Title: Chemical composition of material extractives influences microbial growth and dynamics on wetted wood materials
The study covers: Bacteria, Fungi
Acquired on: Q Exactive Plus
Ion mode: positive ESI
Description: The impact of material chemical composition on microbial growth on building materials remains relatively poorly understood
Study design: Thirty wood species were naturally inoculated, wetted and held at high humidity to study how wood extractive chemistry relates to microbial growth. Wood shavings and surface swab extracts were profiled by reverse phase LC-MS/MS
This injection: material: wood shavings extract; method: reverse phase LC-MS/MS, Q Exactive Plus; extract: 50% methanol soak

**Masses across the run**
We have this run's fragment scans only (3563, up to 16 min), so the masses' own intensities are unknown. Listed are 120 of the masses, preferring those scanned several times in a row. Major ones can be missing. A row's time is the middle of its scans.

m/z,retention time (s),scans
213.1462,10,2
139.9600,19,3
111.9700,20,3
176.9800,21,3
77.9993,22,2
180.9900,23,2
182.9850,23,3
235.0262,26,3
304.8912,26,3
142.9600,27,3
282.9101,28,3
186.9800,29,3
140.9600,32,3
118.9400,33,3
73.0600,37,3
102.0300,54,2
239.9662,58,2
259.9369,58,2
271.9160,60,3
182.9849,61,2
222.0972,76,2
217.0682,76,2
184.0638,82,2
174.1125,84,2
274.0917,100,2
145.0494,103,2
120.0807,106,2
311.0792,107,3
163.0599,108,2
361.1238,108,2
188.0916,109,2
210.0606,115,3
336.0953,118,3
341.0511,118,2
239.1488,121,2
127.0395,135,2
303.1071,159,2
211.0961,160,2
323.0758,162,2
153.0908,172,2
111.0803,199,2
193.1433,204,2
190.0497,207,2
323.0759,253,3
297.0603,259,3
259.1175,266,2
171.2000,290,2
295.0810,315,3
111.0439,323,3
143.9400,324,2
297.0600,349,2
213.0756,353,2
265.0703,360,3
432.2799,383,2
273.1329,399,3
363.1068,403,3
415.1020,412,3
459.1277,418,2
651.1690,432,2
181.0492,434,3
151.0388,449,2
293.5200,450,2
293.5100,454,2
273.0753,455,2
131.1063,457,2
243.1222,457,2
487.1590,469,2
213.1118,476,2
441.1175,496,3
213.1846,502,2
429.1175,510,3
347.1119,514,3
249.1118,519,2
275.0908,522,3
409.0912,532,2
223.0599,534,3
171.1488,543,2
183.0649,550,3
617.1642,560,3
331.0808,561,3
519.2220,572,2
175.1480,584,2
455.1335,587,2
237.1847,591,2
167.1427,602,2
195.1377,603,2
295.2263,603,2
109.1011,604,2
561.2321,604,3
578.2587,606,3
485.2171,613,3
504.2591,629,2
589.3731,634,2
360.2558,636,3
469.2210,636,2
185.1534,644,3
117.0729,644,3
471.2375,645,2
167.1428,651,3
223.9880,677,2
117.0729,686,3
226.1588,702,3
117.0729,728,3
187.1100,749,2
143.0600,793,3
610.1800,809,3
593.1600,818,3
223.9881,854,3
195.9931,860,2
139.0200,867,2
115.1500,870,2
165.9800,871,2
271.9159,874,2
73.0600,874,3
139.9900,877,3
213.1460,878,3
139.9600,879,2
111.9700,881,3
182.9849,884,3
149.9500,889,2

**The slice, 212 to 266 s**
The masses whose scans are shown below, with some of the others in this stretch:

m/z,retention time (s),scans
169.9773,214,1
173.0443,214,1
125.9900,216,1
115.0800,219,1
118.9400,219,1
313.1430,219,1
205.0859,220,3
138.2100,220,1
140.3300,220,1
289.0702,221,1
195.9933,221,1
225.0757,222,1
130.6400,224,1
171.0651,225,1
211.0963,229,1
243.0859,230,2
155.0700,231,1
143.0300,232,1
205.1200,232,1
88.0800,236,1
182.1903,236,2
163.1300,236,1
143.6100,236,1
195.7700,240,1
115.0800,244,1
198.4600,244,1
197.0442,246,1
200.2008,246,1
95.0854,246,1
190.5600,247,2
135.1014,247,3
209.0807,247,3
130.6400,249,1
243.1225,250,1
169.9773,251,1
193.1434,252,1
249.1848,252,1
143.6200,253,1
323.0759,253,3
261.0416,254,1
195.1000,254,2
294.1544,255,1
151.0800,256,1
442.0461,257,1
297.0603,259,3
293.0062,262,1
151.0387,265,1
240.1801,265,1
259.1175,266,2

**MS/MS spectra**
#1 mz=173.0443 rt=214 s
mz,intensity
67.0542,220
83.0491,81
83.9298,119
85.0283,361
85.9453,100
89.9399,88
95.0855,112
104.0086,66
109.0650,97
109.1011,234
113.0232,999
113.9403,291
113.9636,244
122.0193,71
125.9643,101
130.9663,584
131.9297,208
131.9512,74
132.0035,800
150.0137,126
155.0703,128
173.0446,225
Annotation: Tentative composition C7H9O5+. This spectrum alone may not be enough to confirm it. Much of the strong signal is not assigned to this ion.

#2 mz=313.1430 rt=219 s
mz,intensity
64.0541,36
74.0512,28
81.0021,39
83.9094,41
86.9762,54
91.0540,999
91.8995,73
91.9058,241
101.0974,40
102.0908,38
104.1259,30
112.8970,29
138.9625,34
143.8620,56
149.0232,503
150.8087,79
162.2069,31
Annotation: Likely Benzyl butyl phthalate, CCCCOC(=O)c1ccccc1C(=O)OCc1ccccc1 or a close isomer (C19H20O4, [M+H]+). This scan alone may not settle the call.
Assigned peaks:
  m/z 91.0540 C7H7+
  m/z 149.0232 C8H5O3+ loss of C11H16O

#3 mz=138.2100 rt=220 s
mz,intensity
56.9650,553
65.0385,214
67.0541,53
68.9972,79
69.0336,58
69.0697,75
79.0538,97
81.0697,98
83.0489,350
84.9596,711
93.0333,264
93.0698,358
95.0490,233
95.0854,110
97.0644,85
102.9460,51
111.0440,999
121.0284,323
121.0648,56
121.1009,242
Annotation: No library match. Formula: undetermined.

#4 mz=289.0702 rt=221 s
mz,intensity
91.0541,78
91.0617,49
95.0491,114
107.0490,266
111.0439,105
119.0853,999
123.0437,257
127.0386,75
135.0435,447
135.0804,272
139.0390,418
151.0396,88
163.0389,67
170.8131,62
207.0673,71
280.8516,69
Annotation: C15H13O6+; most likely C15H12O6 as [M+H]+. No structure assigned.
Ranked candidates for C15H12O6 [M+H]+:
  O=C1Oc2cc(O)cc(O)c2CC1c1ccc(O)c(O)c1: 0.06
  2-(3,4-dihydroxyphenyl)-2H-chromene-3,5,7-triol, OC1=Cc2c(O)cc(O)cc2OC1c1ccc(O)c(O)c1: 0.05
  Oc1ccc2c(c1)OC1c3c(O)cc(O)cc3OC2C1O: 0.04
  O=C1c2cc(O)cc(O)c2OCC1c1ccc(O)c(O)c1: 0.03
  not listed: 0.82
Assigned peaks:
  m/z 91.0541 C7H7+ loss of C8H6O6
  m/z 95.0491 C6H7O+ loss of C9H6O5
  m/z 107.0490 C7H7O+ loss of C8H6O5
  m/z 111.0439 C6H7O2+ loss of C9H6O4
  m/z 123.0437 C7H7O2+ loss of C8H6O4
  m/z 127.0386 C6H7O3+ loss of C9H6O3
  m/z 135.0435 C8H7O2+ loss of C7H6O4
  m/z 139.0390 C7H7O3+ loss of C8H6O3
  m/z 151.0396 C8H7O3+ loss of C7H6O3
  m/z 163.0389 C9H7O3+ loss of C6H6O3

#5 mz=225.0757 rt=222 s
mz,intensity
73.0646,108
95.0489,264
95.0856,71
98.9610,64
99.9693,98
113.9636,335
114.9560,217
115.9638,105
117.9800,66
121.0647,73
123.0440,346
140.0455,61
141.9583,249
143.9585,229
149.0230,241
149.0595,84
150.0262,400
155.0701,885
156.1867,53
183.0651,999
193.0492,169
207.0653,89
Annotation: C11H13O5+; most likely C11H12O5 as [M+H]+. No structure assigned.
Assigned peaks:
  m/z 73.0646 C4H9O+ loss of C7H4O4
  m/z 95.0489 C6H7O+ loss of C5H6O4
  m/z 95.0856 C7H11+ loss of C4H2O5
  m/z 121.0647 C8H9O+ loss of C3H4O4
  m/z 123.0440 C7H7O2+ loss of C4H6O3
  m/z 149.0230 C8H5O3+ loss of C3H8O2
  m/z 149.0595 C9H9O2+ loss of C2H4O3
  m/z 155.0701 C8H11O3+ loss of C3H2O2
  m/z 183.0651 C9H11O4+ loss of C2H2O
  m/z 193.0492 C10H9O4+ loss of CH4O
  m/z 207.0653 C11H11O4+ loss of H2O

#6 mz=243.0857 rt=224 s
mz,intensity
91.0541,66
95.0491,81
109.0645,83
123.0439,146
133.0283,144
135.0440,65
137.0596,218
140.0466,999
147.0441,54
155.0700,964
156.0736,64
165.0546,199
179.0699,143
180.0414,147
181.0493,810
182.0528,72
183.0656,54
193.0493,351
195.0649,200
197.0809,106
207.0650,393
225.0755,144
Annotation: C11H15O6+; most likely C11H14O6 as [M+H]+. No structure assigned. Class: Organooxygen compounds.
Ranked candidates for C11H14O6 [M+H]+:
  2,3-dihydroxy-1-(4-hydroxy-3,5-dimethoxyphenyl)propan-1-one, COc1cc(C(=O)C(O)CO)cc(OC)c1O: 0.48
  methyl 2-hydroxy-2-(4-hydroxy-3,5-dimethoxyphenyl)acetate, COC(=O)C(O)c1cc(OC)c(O)c(OC)c1: 0.04
  not listed: 0.48
Assigned peaks:
  m/z 91.0541 C7H7+ loss of C4H8O6
  m/z 95.0491 C6H7O+ loss of C5H8O5
  m/z 109.0645 C7H9O+ loss of C4H6O5
  m/z 123.0439 C7H7O2+ loss of C4H8O4
  m/z 133.0283 C8H5O2+
  m/z 135.0440 C8H7O2+ loss of C3H8O4
  m/z 137.0596 C8H9O2+ loss of C3H6O4
  m/z 140.0466 C7H8O3+•
  m/z 147.0441 C9H7O2+
  m/z 155.0700 C8H11O3+ loss of C3H4O3
  m/z 165.0546 C9H9O3+ loss of C2H6O3
  m/z 179.0699 C10H11O3+ loss of CH2O2 + H2O
  m/z 180.0414 C9H8O4+•
  m/z 181.0493 C9H9O4+ loss of C2H6O2
  m/z 183.0656 C9H11O4+ loss of C2H4O2
  m/z 193.0493 C10H9O4+
  m/z 195.0649 C10H11O4+ loss of CH4O2
  m/z 197.0809 C10H13O4+ loss of CH2O2
  m/z 207.0650 C11H11O4+ loss of 2 H2O
  m/z 225.0755 C11H13O5+ loss of H2O

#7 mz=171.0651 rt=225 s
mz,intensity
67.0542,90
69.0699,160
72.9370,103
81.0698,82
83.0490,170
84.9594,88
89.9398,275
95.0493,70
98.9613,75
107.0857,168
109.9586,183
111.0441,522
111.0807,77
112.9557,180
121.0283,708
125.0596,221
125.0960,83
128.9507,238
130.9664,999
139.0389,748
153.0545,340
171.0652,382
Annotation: C8H11O4+; most likely C8H10O4 as [M+H]+. No structure assigned.
Assigned peaks:
  m/z 67.0542 C5H7+ loss of C3H4O4
  m/z 69.0699 C5H9+ loss of C3H2O4
  m/z 81.0698 C6H9+ loss of C2H2O4
  m/z 83.0490 C5H7O+ loss of C3H4O3
  m/z 95.0493 C6H7O+ loss of C2H4O3
  m/z 111.0441 C6H7O2+ loss of C2H4O2
  m/z 121.0283 C7H5O2+
  m/z 125.0596 C7H9O2+ loss of CH2O2
  m/z 139.0389 C7H7O3+ loss of CH4O
  m/z 153.0545 C8H9O3+ loss of H2O
  m/z 171.0652 C8H11O4+ precursor

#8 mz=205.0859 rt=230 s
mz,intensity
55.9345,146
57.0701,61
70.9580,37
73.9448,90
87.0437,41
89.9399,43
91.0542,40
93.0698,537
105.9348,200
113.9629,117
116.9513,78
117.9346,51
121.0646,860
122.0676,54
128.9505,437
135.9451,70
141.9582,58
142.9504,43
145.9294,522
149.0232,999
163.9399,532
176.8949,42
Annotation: The ion is C12H13O3+.
Ranked candidates for C12H12O3 [M+H]+:
  7-Ethoxy-4-methylcoumarin, CCOc1ccc2c(C)cc(=O)oc2c1: 0.21
  not listed: 0.79
Assigned peaks:
  m/z 57.0701 C4H9+ loss of C8H4O3
  m/z 87.0437 C4H7O2+ loss of C8H6O
  m/z 91.0542 C7H7+ loss of C5H6O3
  m/z 93.0698 C7H9+ loss of C5H4O3
  m/z 121.0646 C8H9O+ loss of C4H4O2
  m/z 149.0232 C8H5O3+ loss of C4H8

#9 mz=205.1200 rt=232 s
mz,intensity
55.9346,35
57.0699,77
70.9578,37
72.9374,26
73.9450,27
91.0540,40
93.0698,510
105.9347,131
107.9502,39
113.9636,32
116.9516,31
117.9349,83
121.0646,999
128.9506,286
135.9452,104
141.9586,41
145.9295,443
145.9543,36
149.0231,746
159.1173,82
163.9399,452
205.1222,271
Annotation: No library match. Formula: undetermined. Low-mass fragments fit 93.0698 C7H9+, 57.0699 C4H9+.

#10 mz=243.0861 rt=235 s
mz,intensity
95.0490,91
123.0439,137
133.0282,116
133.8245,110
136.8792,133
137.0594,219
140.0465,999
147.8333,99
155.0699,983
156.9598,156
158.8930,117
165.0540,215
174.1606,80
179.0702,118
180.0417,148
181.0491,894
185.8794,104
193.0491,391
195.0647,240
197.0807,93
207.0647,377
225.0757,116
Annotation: C11H15O6+; most likely C11H14O6 as [M+H]+. No structure assigned. Class: Organooxygen compounds.
Ranked candidates for C11H14O6 [M+H]+:
  2,3-dihydroxy-1-(4-hydroxy-3,5-dimethoxyphenyl)propan-1-one, COc1cc(C(=O)C(O)CO)cc(OC)c1O: 0.48
  methyl 2-hydroxy-2-(4-hydroxy-3,5-dimethoxyphenyl)acetate, COC(=O)C(O)c1cc(OC)c(O)c(OC)c1: 0.04
  not listed: 0.48
Assigned peaks:
  m/z 95.0490 C6H7O+ loss of C5H8O5
  m/z 123.0439 C7H7O2+ loss of C4H8O4
  m/z 133.0282 C8H5O2+
  m/z 137.0594 C8H9O2+ loss of C3H6O4
  m/z 140.0465 C7H8O3+•
  m/z 155.0699 C8H11O3+ loss of C3H4O3
  m/z 165.0540 C9H9O3+ loss of C2H6O3
  m/z 179.0702 C10H11O3+ loss of CH2O2 + H2O
  m/z 180.0417 C9H8O4+•
  m/z 181.0491 C9H9O4+ loss of C2H6O2
  m/z 193.0491 C10H9O4+
  m/z 195.0647 C10H11O4+ loss of CH4O2
  m/z 197.0807 C10H13O4+ loss of CH2O2
  m/z 207.0647 C11H11O4+ loss of 2 H2O
  m/z 225.0757 C11H13O5+ loss of H2O

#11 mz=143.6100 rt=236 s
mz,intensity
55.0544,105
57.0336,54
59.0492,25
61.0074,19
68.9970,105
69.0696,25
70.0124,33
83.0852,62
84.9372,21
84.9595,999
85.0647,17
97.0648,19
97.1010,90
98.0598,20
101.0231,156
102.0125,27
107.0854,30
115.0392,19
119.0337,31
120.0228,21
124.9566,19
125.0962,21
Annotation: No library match. Formula: undetermined.

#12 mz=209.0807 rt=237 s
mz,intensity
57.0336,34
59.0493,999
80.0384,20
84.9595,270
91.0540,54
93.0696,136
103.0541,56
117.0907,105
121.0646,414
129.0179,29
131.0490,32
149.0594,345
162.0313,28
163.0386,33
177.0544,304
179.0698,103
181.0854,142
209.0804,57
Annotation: The ion is C11H13O4+.
Assigned peaks:
  m/z 59.0493 C3H7O+ loss of C8H6O3
  m/z 91.0540 C7H7+ loss of C4H6O4
  m/z 93.0696 C7H9+ loss of C4H4O4
  m/z 103.0541 C8H7+ loss of C3H6O4
  m/z 121.0646 C8H9O+ loss of C3H4O3
  m/z 149.0594 C9H9O2+ loss of C2H4O2
  m/z 177.0544 C10H9O3+ loss of CH4O
  m/z 179.0698 C10H11O3+ loss of CH2O
  m/z 181.0854 C10H13O3+ loss of CO
  m/z 209.0804 C11H13O4+ precursor

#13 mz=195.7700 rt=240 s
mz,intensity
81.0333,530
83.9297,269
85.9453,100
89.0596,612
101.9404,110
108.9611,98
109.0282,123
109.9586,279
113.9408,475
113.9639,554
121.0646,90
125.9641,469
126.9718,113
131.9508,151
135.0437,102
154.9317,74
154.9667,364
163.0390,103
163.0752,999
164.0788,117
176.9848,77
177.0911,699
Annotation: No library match. Formula: undetermined.

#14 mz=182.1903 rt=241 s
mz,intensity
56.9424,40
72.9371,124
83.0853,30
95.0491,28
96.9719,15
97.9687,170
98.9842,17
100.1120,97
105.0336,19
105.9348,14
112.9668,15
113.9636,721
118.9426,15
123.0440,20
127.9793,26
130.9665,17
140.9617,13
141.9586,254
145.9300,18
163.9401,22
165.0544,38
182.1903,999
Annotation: Tentative composition C12H24N+. Another ion of the same compound would help confirm this. Much of the strong signal is not assigned to this ion.

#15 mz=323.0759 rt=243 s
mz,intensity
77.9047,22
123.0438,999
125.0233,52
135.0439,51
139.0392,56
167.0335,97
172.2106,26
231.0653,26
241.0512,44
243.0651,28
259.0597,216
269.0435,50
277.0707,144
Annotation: C15H15O8+; most likely C15H14O8 as [M+H]+. No structure assigned.
Assigned peaks:
  m/z 123.0438 C7H7O2+
  m/z 125.0233 C6H5O3+ loss of C9H10O5
  m/z 135.0439 C8H7O2+ loss of C7H8O6
  m/z 139.0392 C7H7O3+ loss of C8H8O5
  m/z 167.0335 C8H7O4+ loss of C7H8O4
  m/z 259.0597 C14H11O5+ loss of CH2O2 + H2O
  m/z 269.0435 C15H9O5+ loss of 3 H2O
  m/z 277.0707 C14H13O6+ loss of CH2O2

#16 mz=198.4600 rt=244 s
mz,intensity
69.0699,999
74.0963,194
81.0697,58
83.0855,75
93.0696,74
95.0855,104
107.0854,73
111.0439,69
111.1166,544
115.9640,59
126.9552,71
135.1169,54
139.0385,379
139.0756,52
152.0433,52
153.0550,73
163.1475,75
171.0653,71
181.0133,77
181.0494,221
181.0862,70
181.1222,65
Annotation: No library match. Formula: undetermined.

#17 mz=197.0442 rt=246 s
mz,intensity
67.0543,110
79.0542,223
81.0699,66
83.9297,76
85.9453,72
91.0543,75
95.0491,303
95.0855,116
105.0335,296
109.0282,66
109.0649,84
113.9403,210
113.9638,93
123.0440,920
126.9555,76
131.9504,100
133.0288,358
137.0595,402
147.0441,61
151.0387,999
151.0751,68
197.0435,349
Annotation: C9H9O5+; most likely C9H8O5 as [M+H]+. No structure assigned.
Assigned peaks:
  m/z 67.0543 C5H7+ loss of C4H2O5
  m/z 79.0542 C6H7+ loss of C3H2O5
  m/z 81.0699 C6H9+ loss of C3O5
  m/z 91.0543 C7H7+ loss of C2H2O5
  m/z 95.0491 C6H7O+ loss of C3H2O4
  m/z 105.0335 C7H5O+ loss of C2H4O4
  m/z 109.0282 C6H5O2+ loss of C3H4O3
  m/z 109.0649 C7H9O+ loss of C2O4
  m/z 123.0440 C7H7O2+ loss of C2H2O3
  m/z 133.0288 C8H5O2+ loss of CH2O2 + H2O
  m/z 151.0387 C8H7O3+ loss of CH2O2
  m/z 197.0435 C9H9O5+ precursor

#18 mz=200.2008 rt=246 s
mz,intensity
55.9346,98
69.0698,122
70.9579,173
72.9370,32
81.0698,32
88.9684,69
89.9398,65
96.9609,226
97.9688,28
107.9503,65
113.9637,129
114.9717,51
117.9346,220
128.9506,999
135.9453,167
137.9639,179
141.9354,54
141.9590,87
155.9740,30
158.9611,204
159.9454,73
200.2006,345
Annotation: Tentative composition C12H26NO+. This spectrum alone may not be enough to confirm it. Much of the strong signal is not assigned to this ion.

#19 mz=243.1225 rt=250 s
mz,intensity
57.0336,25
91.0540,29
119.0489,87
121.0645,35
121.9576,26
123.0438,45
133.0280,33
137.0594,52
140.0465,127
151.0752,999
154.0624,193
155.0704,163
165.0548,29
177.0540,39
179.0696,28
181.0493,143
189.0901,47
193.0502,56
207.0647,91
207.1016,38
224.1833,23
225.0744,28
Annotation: Tentative composition C12H19O5+.
Assigned peaks:
  m/z 119.0489 C8H7O+
  m/z 123.0438 C7H7O2+ loss of C5H12O3
  m/z 137.0594 C8H9O2+ loss of C4H10O3
  m/z 140.0465 C7H8O3+•
  m/z 151.0752 C9H11O2+ loss of C3H8O3
  m/z 154.0624 C8H10O3+•
  m/z 155.0704 C8H11O3+ loss of C4H8O2
  m/z 181.0493 C9H9O4+
  m/z 189.0901 C12H13O2+ loss of 3 H2O

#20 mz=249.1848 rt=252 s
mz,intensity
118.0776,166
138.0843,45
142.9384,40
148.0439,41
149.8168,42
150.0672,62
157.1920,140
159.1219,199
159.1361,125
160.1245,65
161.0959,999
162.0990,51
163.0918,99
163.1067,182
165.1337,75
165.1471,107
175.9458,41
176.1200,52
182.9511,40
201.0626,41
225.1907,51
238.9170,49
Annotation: Tentative composition C16H25O2+. May be an in-source fragment.
Assigned peaks:
  m/z 118.0776 C9H10+•
  m/z 161.0959 C11H13O+ loss of C5H12O

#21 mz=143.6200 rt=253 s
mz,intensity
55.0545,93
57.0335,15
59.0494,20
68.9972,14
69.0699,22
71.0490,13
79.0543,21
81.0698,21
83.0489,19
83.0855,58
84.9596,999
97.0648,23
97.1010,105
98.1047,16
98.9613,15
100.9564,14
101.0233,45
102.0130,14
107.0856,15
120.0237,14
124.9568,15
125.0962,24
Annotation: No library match. Formula: undetermined.

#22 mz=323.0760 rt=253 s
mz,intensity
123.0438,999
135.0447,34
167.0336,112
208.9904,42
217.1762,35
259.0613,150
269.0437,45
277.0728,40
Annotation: C15H15O8+; most likely C15H14O8 as [M+H]+. No structure assigned.
Assigned peaks:
  m/z 123.0438 C7H7O2+
  m/z 167.0336 C8H7O4+ loss of C7H8O4
  m/z 269.0437 C15H9O5+ loss of 3 H2O

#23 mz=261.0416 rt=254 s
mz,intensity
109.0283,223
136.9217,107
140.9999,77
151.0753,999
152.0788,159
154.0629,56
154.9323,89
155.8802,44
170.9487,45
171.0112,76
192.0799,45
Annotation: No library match. Candidate ion formulas, none certain: C10H13O6S+, score 0.47. Low-mass fragments fit 109.0283 C6H5O2+.

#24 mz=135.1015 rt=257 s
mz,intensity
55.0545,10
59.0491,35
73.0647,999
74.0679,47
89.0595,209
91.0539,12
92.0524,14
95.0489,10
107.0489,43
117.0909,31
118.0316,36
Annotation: The ion is C6H15O3+. Class: Organooxygen compounds.
Assigned peaks:
  m/z 73.0647 C4H9O+ loss of C2H6O2
  m/z 89.0595 C4H9O2+ loss of C2H6O

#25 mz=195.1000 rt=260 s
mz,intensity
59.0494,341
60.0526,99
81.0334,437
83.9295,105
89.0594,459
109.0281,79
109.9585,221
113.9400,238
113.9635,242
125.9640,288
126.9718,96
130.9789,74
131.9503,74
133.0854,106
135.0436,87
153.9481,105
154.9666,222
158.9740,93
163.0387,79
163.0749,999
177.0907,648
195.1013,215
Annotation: C11H15O3+; most likely C11H14O3 as [M+H]+. No structure assigned.
Assigned peaks:
  m/z 59.0494 C3H7O+ loss of C8H8O2
  m/z 81.0334 C5H5O+ loss of C6H10O2
  m/z 109.0281 C6H5O2+ loss of C5H10O
  m/z 135.0436 C8H7O2+ loss of C3H8O
  m/z 163.0749 C10H11O2+ loss of CH4O
  m/z 177.0907 C11H13O2+ loss of H2O
  m/z 195.1013 C11H15O3+ precursor

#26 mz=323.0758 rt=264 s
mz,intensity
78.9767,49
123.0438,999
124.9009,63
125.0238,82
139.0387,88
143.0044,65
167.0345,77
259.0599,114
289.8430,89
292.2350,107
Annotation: C15H15O8+; most likely C15H14O8 as [M+H]+. No structure assigned.
Assigned peaks:
  m/z 123.0438 C7H7O2+
  m/z 125.0238 C6H5O3+ loss of C9H10O5
  m/z 139.0387 C7H7O3+ loss of C8H8O5
  m/z 167.0345 C8H7O4+ loss of C7H8O4
  m/z 259.0599 C14H11O5+ loss of CH2O2 + H2O

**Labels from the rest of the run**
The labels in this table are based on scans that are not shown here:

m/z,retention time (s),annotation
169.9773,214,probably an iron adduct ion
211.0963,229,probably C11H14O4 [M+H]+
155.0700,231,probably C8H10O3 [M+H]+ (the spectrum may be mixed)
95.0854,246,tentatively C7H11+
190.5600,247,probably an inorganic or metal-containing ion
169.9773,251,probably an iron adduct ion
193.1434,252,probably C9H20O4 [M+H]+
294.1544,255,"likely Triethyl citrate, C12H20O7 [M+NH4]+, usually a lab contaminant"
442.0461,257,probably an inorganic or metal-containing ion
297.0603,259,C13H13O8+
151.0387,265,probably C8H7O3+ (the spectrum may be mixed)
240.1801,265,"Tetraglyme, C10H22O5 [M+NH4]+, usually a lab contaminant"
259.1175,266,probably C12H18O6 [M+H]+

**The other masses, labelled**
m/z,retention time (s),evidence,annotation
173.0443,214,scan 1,tentatively C7H9O5+ (the spectrum may be mixed)
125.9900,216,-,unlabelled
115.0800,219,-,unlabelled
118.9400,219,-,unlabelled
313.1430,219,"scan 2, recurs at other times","likely Benzyl butyl phthalate or an isomer, C19H20O4 [M+H]+, usually a lab contaminant (perhaps background, or a peak's tail)"
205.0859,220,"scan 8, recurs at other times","C12H13O3+ (perhaps background, or a peak's tail)"
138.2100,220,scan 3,unlabelled
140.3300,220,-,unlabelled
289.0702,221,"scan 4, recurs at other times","probably C15H12O6 [M+H]+ (perhaps background, or a peak's tail)"
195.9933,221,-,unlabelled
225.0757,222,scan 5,probably C11H12O5 [M+H]+
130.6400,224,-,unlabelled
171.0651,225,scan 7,probably C8H10O4 [M+H]+
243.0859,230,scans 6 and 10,probably C11H14O6 [M+H]+
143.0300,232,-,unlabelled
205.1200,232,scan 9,unlabelled
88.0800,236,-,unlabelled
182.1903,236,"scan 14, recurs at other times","tentatively C12H24N+ (the spectrum may be mixed) (perhaps background, or a peak's tail)"
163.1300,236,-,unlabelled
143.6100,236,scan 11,unlabelled
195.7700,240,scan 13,unlabelled
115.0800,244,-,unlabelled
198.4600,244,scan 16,unlabelled
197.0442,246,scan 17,probably C9H8O5 [M+H]+
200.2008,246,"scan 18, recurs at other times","tentatively C12H26NO+ (the spectrum may be mixed) (perhaps background, or a peak's tail)"
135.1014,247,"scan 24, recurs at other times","C6H15O3+ (perhaps background, or a peak's tail)"
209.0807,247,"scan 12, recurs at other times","C11H13O4+ (perhaps background, or a peak's tail)"
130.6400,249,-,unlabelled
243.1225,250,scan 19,tentatively C12H19O5+
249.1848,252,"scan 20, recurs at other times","tentatively C16H25O2+ (perhaps background, or a peak's tail)"
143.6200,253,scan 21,unlabelled
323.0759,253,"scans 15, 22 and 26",probably C15H14O8 [M+H]+
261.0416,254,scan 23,unlabelled
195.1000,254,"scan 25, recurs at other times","probably C11H14O3 [M+H]+ (perhaps background, or a peak's tail)"
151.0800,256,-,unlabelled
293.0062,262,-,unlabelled